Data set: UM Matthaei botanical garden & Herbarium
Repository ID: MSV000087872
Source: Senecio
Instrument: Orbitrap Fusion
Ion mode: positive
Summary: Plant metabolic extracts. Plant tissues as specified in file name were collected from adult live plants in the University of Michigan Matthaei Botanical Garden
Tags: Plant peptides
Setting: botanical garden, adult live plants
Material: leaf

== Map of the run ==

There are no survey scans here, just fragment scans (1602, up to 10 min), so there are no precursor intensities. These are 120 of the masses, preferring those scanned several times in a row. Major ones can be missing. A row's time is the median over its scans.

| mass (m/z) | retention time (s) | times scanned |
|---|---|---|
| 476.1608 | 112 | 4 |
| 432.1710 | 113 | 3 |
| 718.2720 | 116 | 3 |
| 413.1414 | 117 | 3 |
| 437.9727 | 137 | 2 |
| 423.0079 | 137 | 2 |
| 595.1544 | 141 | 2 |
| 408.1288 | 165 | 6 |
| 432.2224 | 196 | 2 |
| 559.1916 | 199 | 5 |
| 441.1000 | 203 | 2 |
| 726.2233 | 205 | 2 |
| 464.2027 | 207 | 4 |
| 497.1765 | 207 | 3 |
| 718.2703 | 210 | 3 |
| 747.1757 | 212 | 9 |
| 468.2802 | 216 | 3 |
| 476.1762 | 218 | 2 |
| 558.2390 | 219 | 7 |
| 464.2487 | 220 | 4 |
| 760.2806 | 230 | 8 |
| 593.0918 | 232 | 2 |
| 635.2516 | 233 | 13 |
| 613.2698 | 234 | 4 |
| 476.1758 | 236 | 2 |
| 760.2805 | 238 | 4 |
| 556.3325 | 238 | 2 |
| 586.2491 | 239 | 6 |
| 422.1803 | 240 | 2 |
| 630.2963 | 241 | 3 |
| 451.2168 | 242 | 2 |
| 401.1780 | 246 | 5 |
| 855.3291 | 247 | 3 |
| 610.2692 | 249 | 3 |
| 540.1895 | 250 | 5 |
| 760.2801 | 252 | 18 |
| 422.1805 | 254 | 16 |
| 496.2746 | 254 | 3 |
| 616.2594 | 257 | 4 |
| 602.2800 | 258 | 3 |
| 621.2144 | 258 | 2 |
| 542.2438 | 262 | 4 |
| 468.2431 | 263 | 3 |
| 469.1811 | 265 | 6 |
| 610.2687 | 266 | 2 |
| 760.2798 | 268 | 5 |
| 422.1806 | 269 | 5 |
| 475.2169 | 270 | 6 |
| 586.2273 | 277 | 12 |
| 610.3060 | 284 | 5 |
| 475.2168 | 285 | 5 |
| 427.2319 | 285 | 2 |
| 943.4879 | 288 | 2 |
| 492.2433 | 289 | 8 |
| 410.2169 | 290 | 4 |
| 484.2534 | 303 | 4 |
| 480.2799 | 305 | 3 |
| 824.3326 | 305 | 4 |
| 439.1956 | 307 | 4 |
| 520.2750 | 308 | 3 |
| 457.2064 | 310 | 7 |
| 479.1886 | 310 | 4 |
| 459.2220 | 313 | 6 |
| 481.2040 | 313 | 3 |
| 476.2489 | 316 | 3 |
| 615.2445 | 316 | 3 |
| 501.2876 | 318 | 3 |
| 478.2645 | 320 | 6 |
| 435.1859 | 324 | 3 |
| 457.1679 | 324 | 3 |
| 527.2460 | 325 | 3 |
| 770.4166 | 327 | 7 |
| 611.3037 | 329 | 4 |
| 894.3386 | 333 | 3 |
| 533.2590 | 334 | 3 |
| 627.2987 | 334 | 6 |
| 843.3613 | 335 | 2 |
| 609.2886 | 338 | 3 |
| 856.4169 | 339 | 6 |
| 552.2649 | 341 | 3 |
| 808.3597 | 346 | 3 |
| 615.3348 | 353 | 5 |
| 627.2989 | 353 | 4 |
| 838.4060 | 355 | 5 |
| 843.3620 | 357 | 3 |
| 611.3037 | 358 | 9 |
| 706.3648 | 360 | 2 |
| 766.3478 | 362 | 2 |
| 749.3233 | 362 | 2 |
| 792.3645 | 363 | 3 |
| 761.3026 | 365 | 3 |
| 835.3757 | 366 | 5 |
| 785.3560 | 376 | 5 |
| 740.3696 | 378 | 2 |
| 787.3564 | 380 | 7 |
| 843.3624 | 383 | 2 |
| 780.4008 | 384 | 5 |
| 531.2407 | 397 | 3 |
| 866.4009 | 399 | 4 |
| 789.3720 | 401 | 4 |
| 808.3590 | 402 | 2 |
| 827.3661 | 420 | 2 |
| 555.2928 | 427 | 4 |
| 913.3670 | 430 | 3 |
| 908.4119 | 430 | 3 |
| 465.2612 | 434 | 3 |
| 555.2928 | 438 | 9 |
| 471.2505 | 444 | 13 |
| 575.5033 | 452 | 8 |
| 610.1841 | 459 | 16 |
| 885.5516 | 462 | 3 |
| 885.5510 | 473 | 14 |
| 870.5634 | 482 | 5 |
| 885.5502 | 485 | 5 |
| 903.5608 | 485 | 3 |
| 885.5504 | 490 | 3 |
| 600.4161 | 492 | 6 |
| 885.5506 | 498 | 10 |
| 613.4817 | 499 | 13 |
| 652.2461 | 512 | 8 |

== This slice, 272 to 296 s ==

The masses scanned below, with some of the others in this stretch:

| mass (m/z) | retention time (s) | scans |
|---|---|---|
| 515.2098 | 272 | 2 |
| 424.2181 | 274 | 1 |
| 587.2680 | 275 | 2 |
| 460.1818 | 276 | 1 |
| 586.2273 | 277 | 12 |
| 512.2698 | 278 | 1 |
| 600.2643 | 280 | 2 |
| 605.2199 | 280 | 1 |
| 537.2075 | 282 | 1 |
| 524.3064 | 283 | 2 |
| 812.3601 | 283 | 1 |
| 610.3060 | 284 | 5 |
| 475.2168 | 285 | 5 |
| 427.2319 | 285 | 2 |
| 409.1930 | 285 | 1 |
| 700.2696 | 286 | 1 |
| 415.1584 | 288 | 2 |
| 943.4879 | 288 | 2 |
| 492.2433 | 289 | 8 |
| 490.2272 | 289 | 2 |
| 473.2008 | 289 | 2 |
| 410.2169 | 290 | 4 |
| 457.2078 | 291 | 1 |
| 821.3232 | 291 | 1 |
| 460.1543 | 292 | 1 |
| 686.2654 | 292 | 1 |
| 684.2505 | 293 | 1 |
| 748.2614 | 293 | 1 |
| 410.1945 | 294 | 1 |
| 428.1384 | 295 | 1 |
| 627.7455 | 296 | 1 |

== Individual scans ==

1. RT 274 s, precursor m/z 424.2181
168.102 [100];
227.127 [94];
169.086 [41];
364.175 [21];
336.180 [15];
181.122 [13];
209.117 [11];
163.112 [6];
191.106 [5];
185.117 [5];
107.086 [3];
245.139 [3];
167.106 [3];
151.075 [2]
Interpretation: Ranked ion formulas (unconfirmed): C18H34NO10+ 0.85. Top candidate: [M+NH4]+ of C18H30O10. Under C18H34NO10+: peaks explained: 227.127 C12H19O4+, 209.117 C12H17O3+, 191.106 C12H15O2+, 185.117 C10H17O3+, 181.122 C11H17O2+, 169.086 C9H13O3+, 168.102 C9H14NO2+, 163.112 C11H15O+.

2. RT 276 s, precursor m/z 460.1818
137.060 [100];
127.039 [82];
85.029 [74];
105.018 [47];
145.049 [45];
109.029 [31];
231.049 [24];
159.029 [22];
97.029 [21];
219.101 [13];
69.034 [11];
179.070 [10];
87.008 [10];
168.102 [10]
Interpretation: C20H30NO11+; most likely C20H26O11 as [M+NH4]+. No structure assigned. (p = 0.99).
Annotated peaks:
- m/z 231.049 C9H11O7+
- m/z 219.101 C13H15O3+
- m/z 179.070 C10H11O3+
- m/z 168.102 C9H14NO2+
- m/z 159.029 C6H7O5+
- m/z 145.049 C6H9O4+
- m/z 137.060 C8H9O2+
- m/z 127.039 C6H7O3+
- m/z 109.029 C6H5O2+
- m/z 105.018 C3H5O4+
- m/z 97.029 C5H5O2+
- m/z 87.008 C3H3O3+
- m/z 85.029 C4H5O2+
- m/z 69.034 C4H5O+

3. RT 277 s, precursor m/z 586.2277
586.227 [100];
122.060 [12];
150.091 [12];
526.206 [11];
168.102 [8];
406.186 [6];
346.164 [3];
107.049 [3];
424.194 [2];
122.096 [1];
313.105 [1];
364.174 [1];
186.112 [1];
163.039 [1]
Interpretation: Losses from the precursor: C2H4O2 to 526.206. Ranked ion formulas (unconfirmed): C30H36NO11+ 0.58; C23H41NO14P+ 0.10. Under C30H36NO11+: assigned product ions: 526.206 C28H32NO9+, 406.186 C21H28NO7+, 364.174 C19H26NO6+, 346.164 C19H24NO5+, 186.112 C9H16NO3+, 168.102 C9H14NO2+, 163.039 C9H7O3+, 150.091 C9H12NO+, 122.096 C8H12N+, 122.060 C7H8NO+, 107.049 C7H7O+. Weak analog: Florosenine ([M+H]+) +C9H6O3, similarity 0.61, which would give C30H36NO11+.

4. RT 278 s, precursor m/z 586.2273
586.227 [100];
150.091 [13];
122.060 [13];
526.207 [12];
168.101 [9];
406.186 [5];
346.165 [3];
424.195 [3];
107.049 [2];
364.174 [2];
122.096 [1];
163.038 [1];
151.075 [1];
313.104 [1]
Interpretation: Losses from the precursor: C2H4O2 to 526.207. By mass alone: 122.096 C8H12N+, 107.049 C7H7O+.

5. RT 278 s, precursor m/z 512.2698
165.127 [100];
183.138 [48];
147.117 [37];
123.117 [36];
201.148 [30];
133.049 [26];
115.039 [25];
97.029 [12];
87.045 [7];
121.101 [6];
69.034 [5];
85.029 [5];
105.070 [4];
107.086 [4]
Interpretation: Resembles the [M+NH4]+ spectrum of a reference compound (CC(C=CC1(O)C(C)CC(=O)CC1(C)C)OC1OC(COC2OCC(O)C(O)C2O)C(O)C(O)C1O, m/z 538.2858); the precursor differs by -C2H2. (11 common, 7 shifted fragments) Formula C22H38O12, [M+NH4]+. The link is tentative.
Annotated peaks:
- m/z 183.138 C11H19O2+
- m/z 165.127 C11H17O+
- m/z 147.117 C11H15+
- m/z 133.049 C5H9O4+
- m/z 123.117 C9H15+
- m/z 121.101 C9H13+
- m/z 115.039 C5H7O3+
- m/z 107.086 C8H11+
- m/z 97.029 C5H5O2+
- m/z 87.045 C4H7O2+
- m/z 85.029 C4H5O2+
- m/z 69.034 C4H5O+

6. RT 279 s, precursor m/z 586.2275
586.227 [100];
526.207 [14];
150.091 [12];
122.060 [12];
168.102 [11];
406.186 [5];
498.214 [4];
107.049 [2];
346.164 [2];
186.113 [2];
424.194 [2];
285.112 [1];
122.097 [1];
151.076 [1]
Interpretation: Losses from the precursor: C2H4O2 to 526.207. Ranked ion formulas (unconfirmed): C30H36NO11+ 0.56. Under C30H36NO11+: assigned ions: 526.207 C28H32NO9+, 498.214 C27H32NO8+, 406.186 C21H28NO7+, 346.164 C19H24NO5+, 285.112 C17H17O4+, 186.113 C9H16NO3+, 168.102 C9H14NO2+, 151.076 C9H11O2+, 150.091 C9H12NO+, 107.049 C7H7O+. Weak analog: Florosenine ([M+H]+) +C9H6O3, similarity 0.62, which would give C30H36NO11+.

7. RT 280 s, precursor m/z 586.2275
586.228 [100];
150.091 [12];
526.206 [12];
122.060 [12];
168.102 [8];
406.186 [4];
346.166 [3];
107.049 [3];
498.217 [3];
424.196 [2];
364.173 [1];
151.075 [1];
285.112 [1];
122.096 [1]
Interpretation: Losses from the precursor: C2H4O2 to 526.206. Ranked ion formulas (unconfirmed): C30H36NO11+ 0.53. Under C30H36NO11+: fragments: 526.206 C28H32NO9+, 424.196 C21H30NO8+, 406.186 C21H28NO7+, 346.166 C19H24NO5+, 285.112 C17H17O4+, 168.102 C9H14NO2+, 151.075 C9H11O2+, 150.091 C9H12NO+, 107.049 C7H7O+. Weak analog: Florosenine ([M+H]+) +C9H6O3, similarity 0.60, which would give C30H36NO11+.

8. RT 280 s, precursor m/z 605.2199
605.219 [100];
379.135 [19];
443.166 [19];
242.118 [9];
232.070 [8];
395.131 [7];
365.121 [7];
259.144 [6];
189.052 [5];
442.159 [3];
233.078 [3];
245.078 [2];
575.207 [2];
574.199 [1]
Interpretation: C28H38NaO13+; most likely C28H38O13 as [M+Na]+. No structure assigned. (p = 0.97).
Annotated peaks:
- m/z 605.219 precursor
- m/z 443.166 C22H28NaO8+
- m/z 442.159 C22H27NaO8+•
- m/z 395.131 C17H24NaO9+
- m/z 379.135 C17H24NaO8+
- m/z 365.121 C16H22NaO8+
- m/z 245.078 C12H14NaO4+
- m/z 233.078 C11H14NaO4+
- m/z 232.070 C11H13NaO4+•
- m/z 189.052 C9H10NaO3+
Ranked candidates for C28H38O13 [M+Na]+:
- COc1cc(C=CCO)cc(OC)c1OC(CO)Cc1cc(OC)c(OC2OC(CO)C(O)C(O)C2O)c(OC)c1 (in silico) (16%)
- COc1cc(C=CCO)cc(OC)c1OC(C)C(O)c1cc(OC)c(OC2OC(CO)C(O)C(O)C2O)c(OC)c1 (7%)
- something else (77%)

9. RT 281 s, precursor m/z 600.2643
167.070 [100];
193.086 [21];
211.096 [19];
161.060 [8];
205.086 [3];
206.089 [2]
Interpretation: Elutes with scan 8, and the two masses fit one molecule, C28H38O13, as [M+Na]+ there and [M+NH4]+ here. The ion is then C28H42NO13+.
Annotated peaks:
- m/z 211.096 C11H15O4+
- m/z 193.086 C11H13O3+
- m/z 167.070 C9H11O3+
- m/z 161.060 C10H9O2+
Ranked candidates for C28H38O13 [M+NH4]+:
- COc1cc(C=CCO)cc(OC)c1OC(CO)Cc1cc(OC)c(OC2OC(CO)C(O)C(O)C2O)c(OC)c1 (in silico) (7%)
- COc1cc(CC(COC2OC(CO)C(O)C(O)C2O)Oc2c(OC)cc(C=CCO)cc2OC)cc(OC)c1O (in silico) (4%)
- something else (89%)

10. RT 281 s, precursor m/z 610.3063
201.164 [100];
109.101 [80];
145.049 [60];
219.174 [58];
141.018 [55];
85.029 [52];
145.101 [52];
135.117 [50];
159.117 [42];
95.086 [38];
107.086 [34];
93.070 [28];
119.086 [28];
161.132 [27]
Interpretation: By mass alone: 161.132 C12H17+, 159.117 C12H15+, 145.101 C11H13+, 135.117 C10H15+, 119.086 C9H11+, 109.101 C8H13+, 107.086 C8H11+, 95.086 C7H11+, 93.070 C7H9+, 85.029 C4H5O2+.

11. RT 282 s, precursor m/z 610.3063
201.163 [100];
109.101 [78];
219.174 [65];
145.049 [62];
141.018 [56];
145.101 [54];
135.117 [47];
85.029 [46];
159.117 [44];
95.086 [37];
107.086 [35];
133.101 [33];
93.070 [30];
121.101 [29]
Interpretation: Ranked ion formulas (unconfirmed): C27H48NO14+ 0.89. Under C27H48NO14+: fragments: 219.174 C15H23O+, 201.163 C15H21+, 159.117 C12H15+, 145.101 C11H13+, 145.049 C6H9O4+, 141.018 C6H5O4+, 135.117 C10H15+, 133.101 C10H13+, 121.101 C9H13+, 109.101 C8H13+, 107.086 C8H11+, 95.086 C7H11+, 93.070 C7H9+, 85.029 C4H5O2+.

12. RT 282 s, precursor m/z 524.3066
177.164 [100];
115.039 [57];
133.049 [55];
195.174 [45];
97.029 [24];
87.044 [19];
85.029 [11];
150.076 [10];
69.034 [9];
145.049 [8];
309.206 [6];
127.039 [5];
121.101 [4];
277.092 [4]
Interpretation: C24H42O11, [M+NH4]+, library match (level 2). SMILES CC(O)C=CC1C(C)CC(OC2OC(COC3OCC(O)(CO)C3O)C(O)C(O)C2O)CC1(C)C Regioisomers cannot be ruled out by MS2.
Annotated peaks:
- m/z 277.092 C11H17O8+
- m/z 195.174 C13H23O+
- m/z 177.164 C13H21+
- m/z 150.076 C5H12NO4+
- m/z 145.049 C6H9O4+
- m/z 133.049 C5H9O4+
- m/z 127.039 C6H7O3+
- m/z 121.101 C9H13+
- m/z 115.039 C5H7O3+
- m/z 97.029 C5H5O2+
- m/z 87.044 C4H7O2+
- m/z 85.029 C4H5O2+

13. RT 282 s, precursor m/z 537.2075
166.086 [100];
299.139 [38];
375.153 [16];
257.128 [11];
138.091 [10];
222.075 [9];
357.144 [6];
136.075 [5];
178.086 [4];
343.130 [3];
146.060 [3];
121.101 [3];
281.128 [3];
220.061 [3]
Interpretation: Best ion formula, uncertain: C25H33N2O11+. (p = 0.51).
Annotated peaks:
- m/z 375.153 C16H25NO9+•
- m/z 357.144 C19H21N2O5+
- m/z 299.139 C17H19N2O3+
- m/z 257.128 C15H17N2O2+
- m/z 222.075 C11H12NO4+
- m/z 166.086 C9H12NO2+
- m/z 138.091 C8H12NO+
- m/z 136.075 C8H10NO+

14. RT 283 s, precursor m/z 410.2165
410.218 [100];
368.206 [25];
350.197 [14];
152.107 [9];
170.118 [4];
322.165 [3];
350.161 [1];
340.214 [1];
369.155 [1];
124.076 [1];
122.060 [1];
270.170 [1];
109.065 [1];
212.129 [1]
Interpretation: C21H32NO7+; most likely C21H31NO7 as [M+H]+. No structure assigned. (p = 0.81).
Annotated peaks:
- m/z 410.218 precursor
- m/z 368.206 C19H30NO6+
- m/z 350.197 C19H28NO5+
- m/z 350.161 C18H24NO6+
- m/z 340.214 C18H30NO5+
- m/z 322.165 C17H24NO5+
- m/z 170.118 C9H16NO2+
- m/z 152.107 C9H14NO+
Ranked candidates for C21H31NO7 [M+H]+:
- CC=C1CC(C)C(C)(OC(C)=O)C(=O)OCC2CCN(C)CCC(OC1=O)C2=O (in silico) (13%)
- something else (87%)

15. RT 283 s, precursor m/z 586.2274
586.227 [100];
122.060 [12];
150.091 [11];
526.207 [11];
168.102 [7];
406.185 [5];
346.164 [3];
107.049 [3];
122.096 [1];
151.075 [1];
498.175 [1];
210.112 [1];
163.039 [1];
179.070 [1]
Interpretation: Losses from the precursor: C2H4O2 to 526.207. Ranked ion formulas (unconfirmed): C30H36NO11+ 0.56; C23H41NO14P+ 0.19. Under C30H36NO11+: fragment formulas: 526.207 C28H32NO9+, 498.175 C26H28NO9+, 406.185 C21H28NO7+, 346.164 C19H24NO5+, 210.112 C11H16NO3+, 179.070 C10H11O3+, 168.102 C9H14NO2+, 163.039 C9H7O3+, 151.075 C9H11O2+, 150.091 C9H12NO+, 122.096 C8H12N+, 122.060 C7H8NO+, 107.049 C7H7O+.

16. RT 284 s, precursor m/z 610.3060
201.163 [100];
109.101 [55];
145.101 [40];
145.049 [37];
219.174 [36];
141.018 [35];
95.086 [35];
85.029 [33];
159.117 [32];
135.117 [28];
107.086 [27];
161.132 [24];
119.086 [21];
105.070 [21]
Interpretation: Ranked ion formulas (unconfirmed): C27H48NO14+ 0.85. Under C27H48NO14+: fragment formulas: 219.174 C15H23O+, 201.163 C15H21+, 161.132 C12H17+, 159.117 C12H15+, 145.101 C11H13+, 145.049 C6H9O4+, 141.018 C6H5O4+, 135.117 C10H15+, 119.086 C9H11+, 109.101 C8H13+, 107.086 C8H11+, 105.070 C8H9+, 95.086 C7H11+, 85.029 C4H5O2+.

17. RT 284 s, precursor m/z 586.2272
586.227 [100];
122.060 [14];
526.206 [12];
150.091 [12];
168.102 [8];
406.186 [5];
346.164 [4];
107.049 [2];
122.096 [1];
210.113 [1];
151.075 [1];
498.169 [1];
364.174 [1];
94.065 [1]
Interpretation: Losses from the precursor: C2H4O2 to 526.206. By mass alone: 122.096 C8H12N+, 107.049 C7H7O+, 94.065 C6H8N+. Ranked ion formulas (unconfirmed): C30H36NO11+ 0.47.

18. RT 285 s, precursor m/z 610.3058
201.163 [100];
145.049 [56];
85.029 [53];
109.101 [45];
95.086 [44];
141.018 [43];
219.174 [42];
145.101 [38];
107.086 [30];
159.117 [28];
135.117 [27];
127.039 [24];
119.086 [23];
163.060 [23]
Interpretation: By mass alone: 159.117 C12H15+, 145.101 C11H13+, 135.117 C10H15+, 119.086 C9H11+, 109.101 C8H13+, 107.086 C8H11+, 95.086 C7H11+, 85.029 C4H5O2+.

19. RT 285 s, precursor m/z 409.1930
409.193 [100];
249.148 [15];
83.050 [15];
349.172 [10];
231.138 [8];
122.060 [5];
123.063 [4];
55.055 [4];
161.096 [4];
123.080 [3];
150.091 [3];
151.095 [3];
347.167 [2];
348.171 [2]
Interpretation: Losses from the precursor: C2H4O2 to 349.172. By mass alone: 83.050 C5H7O+, 55.055 C4H7+.

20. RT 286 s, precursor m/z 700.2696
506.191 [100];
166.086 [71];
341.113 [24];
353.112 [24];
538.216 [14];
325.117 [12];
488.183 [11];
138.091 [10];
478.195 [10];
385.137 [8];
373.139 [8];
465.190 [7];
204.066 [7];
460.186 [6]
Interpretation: Best ion formula, uncertain: C34H42N3O13+. (p = 0.73).
Annotated peaks:
- m/z 538.216 C25H34N2O11+•
- m/z 506.191 C27H28N3O7+
- m/z 488.183 C27H26N3O6+
- m/z 465.190 C27H29O7+
- m/z 460.186 C26H26N3O5+
- m/z 373.139 C19H21N2O6+
- m/z 353.112 C19H17N2O5+
- m/z 341.113 C18H17N2O5+
- m/z 325.117 C18H17N2O4+
- m/z 204.066 C11H10NO3+
- m/z 166.086 C9H12NO2+
- m/z 138.091 C8H12NO+

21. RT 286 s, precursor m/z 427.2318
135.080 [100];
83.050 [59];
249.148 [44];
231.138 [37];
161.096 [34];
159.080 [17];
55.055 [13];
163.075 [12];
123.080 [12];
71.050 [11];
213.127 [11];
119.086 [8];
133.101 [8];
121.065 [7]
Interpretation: C22H35O8+; most likely C22H34O8 as [M+H]+. No structure assigned. (p = 0.98). Class: Prenol lipids.
Annotated peaks:
- m/z 249.148 C15H21O3+
- m/z 231.138 C15H19O2+
- m/z 213.127 C15H17O+
- m/z 163.075 C10H11O2+
- m/z 161.096 C11H13O+
- m/z 159.080 C11H11O+
- m/z 135.080 C9H11O+
- m/z 133.101 C10H13+
- m/z 123.080 C8H11O+
- m/z 121.065 C8H9O+
- m/z 119.086 C9H11+
- m/z 83.050 C5H7O+
- m/z 71.050 C4H7O+
- m/z 55.055 C4H7+

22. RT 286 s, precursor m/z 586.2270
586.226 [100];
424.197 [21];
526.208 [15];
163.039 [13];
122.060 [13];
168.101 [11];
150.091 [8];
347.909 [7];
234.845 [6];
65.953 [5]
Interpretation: Losses from the precursor: C2H4O2 to 526.208. By mass alone: 150.091 C9H12NO+. Ranked ion formulas (unconfirmed): C30H36NO11+ 0.23; C23H41NO14P+ 0.10.

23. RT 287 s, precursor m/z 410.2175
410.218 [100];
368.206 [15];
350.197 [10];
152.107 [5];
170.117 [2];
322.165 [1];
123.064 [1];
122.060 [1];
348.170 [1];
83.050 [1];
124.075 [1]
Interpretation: C21H32NO7+; most likely C21H31NO7 as [M+H]+. No structure assigned. (p = 0.81).
Annotated peaks:
- m/z 410.218 precursor
- m/z 368.206 C19H30NO6+
- m/z 350.197 C19H28NO5+
- m/z 322.165 C17H24NO5+
- m/z 170.117 C9H16NO2+
- m/z 152.107 C9H14NO+
- m/z 122.060 C7H8NO+
Ranked candidates for C21H31NO7 [M+H]+:
- CC=C1CC(C)C(C)(OC(C)=O)C(=O)OCC2CCN(C)CCC(OC1=O)C2=O (in silico) (13%)
- something else (87%)

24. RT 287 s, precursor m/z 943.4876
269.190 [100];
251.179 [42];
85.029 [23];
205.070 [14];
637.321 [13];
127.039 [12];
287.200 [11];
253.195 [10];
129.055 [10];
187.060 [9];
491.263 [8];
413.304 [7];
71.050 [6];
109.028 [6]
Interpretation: C47H75O19+; most likely C47H74O19 as [M+H]+. No structure assigned. (p = 0.97). Class: Steroids and steroid derivatives.
Annotated peaks:
- m/z 637.321 C33H49O12+
- m/z 491.263 C27H39O8+
- m/z 413.304 C27H41O3+
- m/z 287.200 C19H27O2+
- m/z 269.190 C19H25O+
- m/z 253.195 C19H25+
- m/z 251.179 C19H23+
- m/z 205.070 C8H13O6+
- m/z 187.060 C8H11O5+
- m/z 129.055 C6H9O3+
- m/z 127.039 C6H7O3+
- m/z 109.028 C6H5O2+
- m/z 85.029 C4H5O2+
- m/z 71.050 C4H7O+

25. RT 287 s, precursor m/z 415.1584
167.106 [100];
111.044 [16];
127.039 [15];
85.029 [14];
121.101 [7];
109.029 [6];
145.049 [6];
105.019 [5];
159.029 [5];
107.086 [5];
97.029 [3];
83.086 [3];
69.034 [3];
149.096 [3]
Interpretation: By mass alone: 121.101 C9H13+, 111.044 C6H7O2+, 109.029 C6H5O2+, 105.019 C3H5O4+, 85.029 C4H5O2+. Ranked ion formulas (unconfirmed): C19H27O10+ 0.35.

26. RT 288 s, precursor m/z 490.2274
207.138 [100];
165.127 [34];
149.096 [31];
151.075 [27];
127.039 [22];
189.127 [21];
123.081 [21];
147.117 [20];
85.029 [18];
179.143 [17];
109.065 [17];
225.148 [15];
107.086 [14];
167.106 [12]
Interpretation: C22H36NO11+; most likely C22H32O11 as [M+NH4]+. No structure assigned. (p = 0.98).
Annotated peaks:
- m/z 225.148 C13H21O3+
- m/z 207.138 C13H19O2+
- m/z 189.127 C13H17O+
- m/z 179.143 C12H19O+
- m/z 167.106 C10H15O2+
- m/z 165.127 C11H17O+
- m/z 151.075 C9H11O2+
- m/z 149.096 C10H13O+
- m/z 147.117 C11H15+
- m/z 127.039 C6H7O3+
- m/z 123.081 C8H11O+
- m/z 109.065 C7H9O+
- m/z 107.086 C8H11+
- m/z 85.029 C4H5O2+

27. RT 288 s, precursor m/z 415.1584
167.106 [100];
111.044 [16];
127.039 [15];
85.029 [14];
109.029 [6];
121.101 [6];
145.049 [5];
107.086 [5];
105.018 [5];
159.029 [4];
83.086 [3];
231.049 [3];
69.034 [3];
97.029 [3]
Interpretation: By mass alone: 121.101 C9H13+, 111.044 C6H7O2+, 109.029 C6H5O2+, 107.086 C8H11+, 105.018 C3H5O4+, 85.029 C4H5O2+. Ranked ion formulas (unconfirmed): C19H27O10+ 0.35.

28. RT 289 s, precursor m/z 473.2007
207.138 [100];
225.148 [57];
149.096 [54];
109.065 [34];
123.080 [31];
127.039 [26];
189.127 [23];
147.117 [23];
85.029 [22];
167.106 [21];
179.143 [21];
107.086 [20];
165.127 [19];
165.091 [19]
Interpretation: Appears at about the same time as scan 26, and together they fit one molecule, C22H32O11, as [M+NH4]+ there and [M+H]+ here. The ion is then C22H33O11+.
Annotated peaks:
- m/z 225.148 C13H21O3+
- m/z 207.138 C13H19O2+
- m/z 189.127 C13H17O+
- m/z 179.143 C12H19O+
- m/z 167.106 C10H15O2+
- m/z 165.127 C11H17O+
- m/z 165.091 C10H13O2+
- m/z 149.096 C10H13O+
- m/z 147.117 C11H15+
- m/z 127.039 C6H7O3+
- m/z 123.080 C8H11O+
- m/z 109.065 C7H9O+
- m/z 107.086 C8H11+
- m/z 85.029 C4H5O2+

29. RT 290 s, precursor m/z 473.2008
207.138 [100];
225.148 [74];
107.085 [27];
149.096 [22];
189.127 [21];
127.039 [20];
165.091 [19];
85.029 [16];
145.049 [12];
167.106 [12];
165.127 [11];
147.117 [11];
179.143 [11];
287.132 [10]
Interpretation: Elutes with scan 26, and together they fit one molecule, C22H32O11, as [M+NH4]+ there and [M+H]+ here. So this ion is probably C22H33O11+.
Annotated peaks:
- m/z 225.148 C13H21O3+
- m/z 207.138 C13H19O2+
- m/z 189.127 C13H17O+
- m/z 179.143 C12H19O+
- m/z 167.106 C10H15O2+
- m/z 165.127 C11H17O+
- m/z 165.091 C10H13O2+
- m/z 149.096 C10H13O+
- m/z 147.117 C11H15+
- m/z 145.049 C6H9O4+
- m/z 127.039 C6H7O3+
- m/z 107.085 C8H11+
- m/z 85.029 C4H5O2+

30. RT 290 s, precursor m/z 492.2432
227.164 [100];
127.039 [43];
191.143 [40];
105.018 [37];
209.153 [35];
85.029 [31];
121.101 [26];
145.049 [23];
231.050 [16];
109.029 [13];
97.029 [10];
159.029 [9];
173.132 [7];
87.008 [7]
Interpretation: C22H38NO11+; most likely C22H34O11 as [M+NH4]+. No structure assigned. (p = 0.95).
Annotated peaks:
- m/z 231.050 C9H11O7+
- m/z 227.164 C13H23O3+
- m/z 209.153 C13H21O2+
- m/z 191.143 C13H19O+
- m/z 173.132 C13H17+
- m/z 159.029 C6H7O5+
- m/z 145.049 C6H9O4+
- m/z 127.039 C6H7O3+
- m/z 121.101 C9H13+
- m/z 109.029 C6H5O2+
- m/z 105.018 C3H5O4+
- m/z 97.029 C5H5O2+
- m/z 87.008 C3H3O3+
- m/z 85.029 C4H5O2+

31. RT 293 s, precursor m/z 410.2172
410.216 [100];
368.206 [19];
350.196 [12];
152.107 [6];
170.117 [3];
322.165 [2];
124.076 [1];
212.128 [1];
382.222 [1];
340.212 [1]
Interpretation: C21H32NO7+; most likely C21H31NO7 as [M+H]+. No structure assigned. (p = 0.81).
Annotated peaks:
- m/z 410.216 precursor
- m/z 368.206 C19H30NO6+
- m/z 350.196 C19H28NO5+
- m/z 322.165 C17H24NO5+
- m/z 170.117 C9H16NO2+
- m/z 152.107 C9H14NO+
- m/z 124.076 C7H10NO+
Ranked candidates for C21H31NO7 [M+H]+:
- CC=C1CC(C)C(C)(OC(C)=O)C(=O)OCC2CCN(C)CCC(OC1=O)C2=O (in silico) (13%)
- something else (87%)

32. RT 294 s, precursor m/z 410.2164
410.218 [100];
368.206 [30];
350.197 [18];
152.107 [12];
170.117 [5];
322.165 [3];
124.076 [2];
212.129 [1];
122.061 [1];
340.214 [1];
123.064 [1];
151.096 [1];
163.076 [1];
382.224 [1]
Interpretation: C21H32NO7+; most likely C21H31NO7 as [M+H]+. No structure assigned. (p = 0.81).
Annotated peaks:
- m/z 410.218 precursor
- m/z 368.206 C19H30NO6+
- m/z 350.197 C19H28NO5+
- m/z 322.165 C17H24NO5+
- m/z 212.129 C11H18NO3+
- m/z 170.117 C9H16NO2+
- m/z 152.107 C9H14NO+
- m/z 124.076 C7H10NO+
- m/z 122.061 C7H8NO+
Ranked candidates for C21H31NO7 [M+H]+:
- CC=C1CC(C)C(C)(OC(C)=O)C(=O)OCC2CCN(C)CCC(OC1=O)C2=O (in silico) (13%)
- something else (87%)

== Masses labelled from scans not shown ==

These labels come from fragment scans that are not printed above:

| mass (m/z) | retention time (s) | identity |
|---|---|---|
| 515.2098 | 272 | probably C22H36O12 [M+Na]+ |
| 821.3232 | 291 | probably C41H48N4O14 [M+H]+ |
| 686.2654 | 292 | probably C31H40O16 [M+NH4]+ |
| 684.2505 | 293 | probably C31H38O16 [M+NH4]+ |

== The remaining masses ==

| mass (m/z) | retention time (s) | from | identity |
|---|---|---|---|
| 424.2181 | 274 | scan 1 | unknown |
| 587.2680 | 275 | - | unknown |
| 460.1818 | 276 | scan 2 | probably C20H26O11 [M+NH4]+ |
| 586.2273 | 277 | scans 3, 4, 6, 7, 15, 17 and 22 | unknown |
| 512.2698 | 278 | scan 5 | probably C22H38O12 [M+NH4]+ |
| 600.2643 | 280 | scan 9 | probably C28H38O13 [M+NH4]+ |
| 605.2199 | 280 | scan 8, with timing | probably [M+Na]+ of the molecule that gives 600.2643 (C28H38O13) |
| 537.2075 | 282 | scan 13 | tentatively C25H33N2O11+ |
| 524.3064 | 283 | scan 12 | putatively CC(O)C=CC1C(C)CC(OC2OC(COC3OCC(O)(CO)C3O)C(O)C(O)C2O)CC1(C)C or an isomer, C24H42O11 [M+NH4]+ |
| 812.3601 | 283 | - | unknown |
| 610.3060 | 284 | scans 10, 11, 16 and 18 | unknown |
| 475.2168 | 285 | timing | probably [M+H]+ of the molecule that gives 492.2433 (C22H34O11) |
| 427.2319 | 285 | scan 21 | probably C22H34O8 [M+H]+ |
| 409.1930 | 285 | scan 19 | unknown |
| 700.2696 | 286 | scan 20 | tentatively C34H42N3O13+ |
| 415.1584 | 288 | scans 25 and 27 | unknown |
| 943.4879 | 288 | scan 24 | probably C47H74O19 [M+H]+ |
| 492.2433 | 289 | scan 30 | probably C22H34O11 [M+NH4]+ |
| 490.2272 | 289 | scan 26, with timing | probably [M+NH4]+ of the molecule that gives 473.2008 (C22H32O11) |
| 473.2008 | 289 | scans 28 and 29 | probably C22H32O11 [M+H]+ |
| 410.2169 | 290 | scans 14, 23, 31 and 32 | probably C21H31NO7 [M+H]+ |
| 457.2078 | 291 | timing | probably [M+H-H2O]+ of the molecule that gives 492.2433 (C22H34O11) |
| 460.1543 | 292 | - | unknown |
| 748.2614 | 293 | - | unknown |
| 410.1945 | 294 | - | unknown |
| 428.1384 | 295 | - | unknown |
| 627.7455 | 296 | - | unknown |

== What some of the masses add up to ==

- At 280 s, 2 masses probably come from one molecule, C28H38O13: 600.2643 [M+NH4]+ and 605.2199 [M+Na]+.
- At 289 s, 3 masses probably come from one molecule, C22H34O11: 492.2433 [M+NH4]+, 475.2168 [M+H]+ and 457.2078 [M+H-H2O]+.
- At 289 s, 2 masses probably come from one molecule, C22H32O11: 473.2008 [M+H]+ and 490.2272 [M+NH4]+.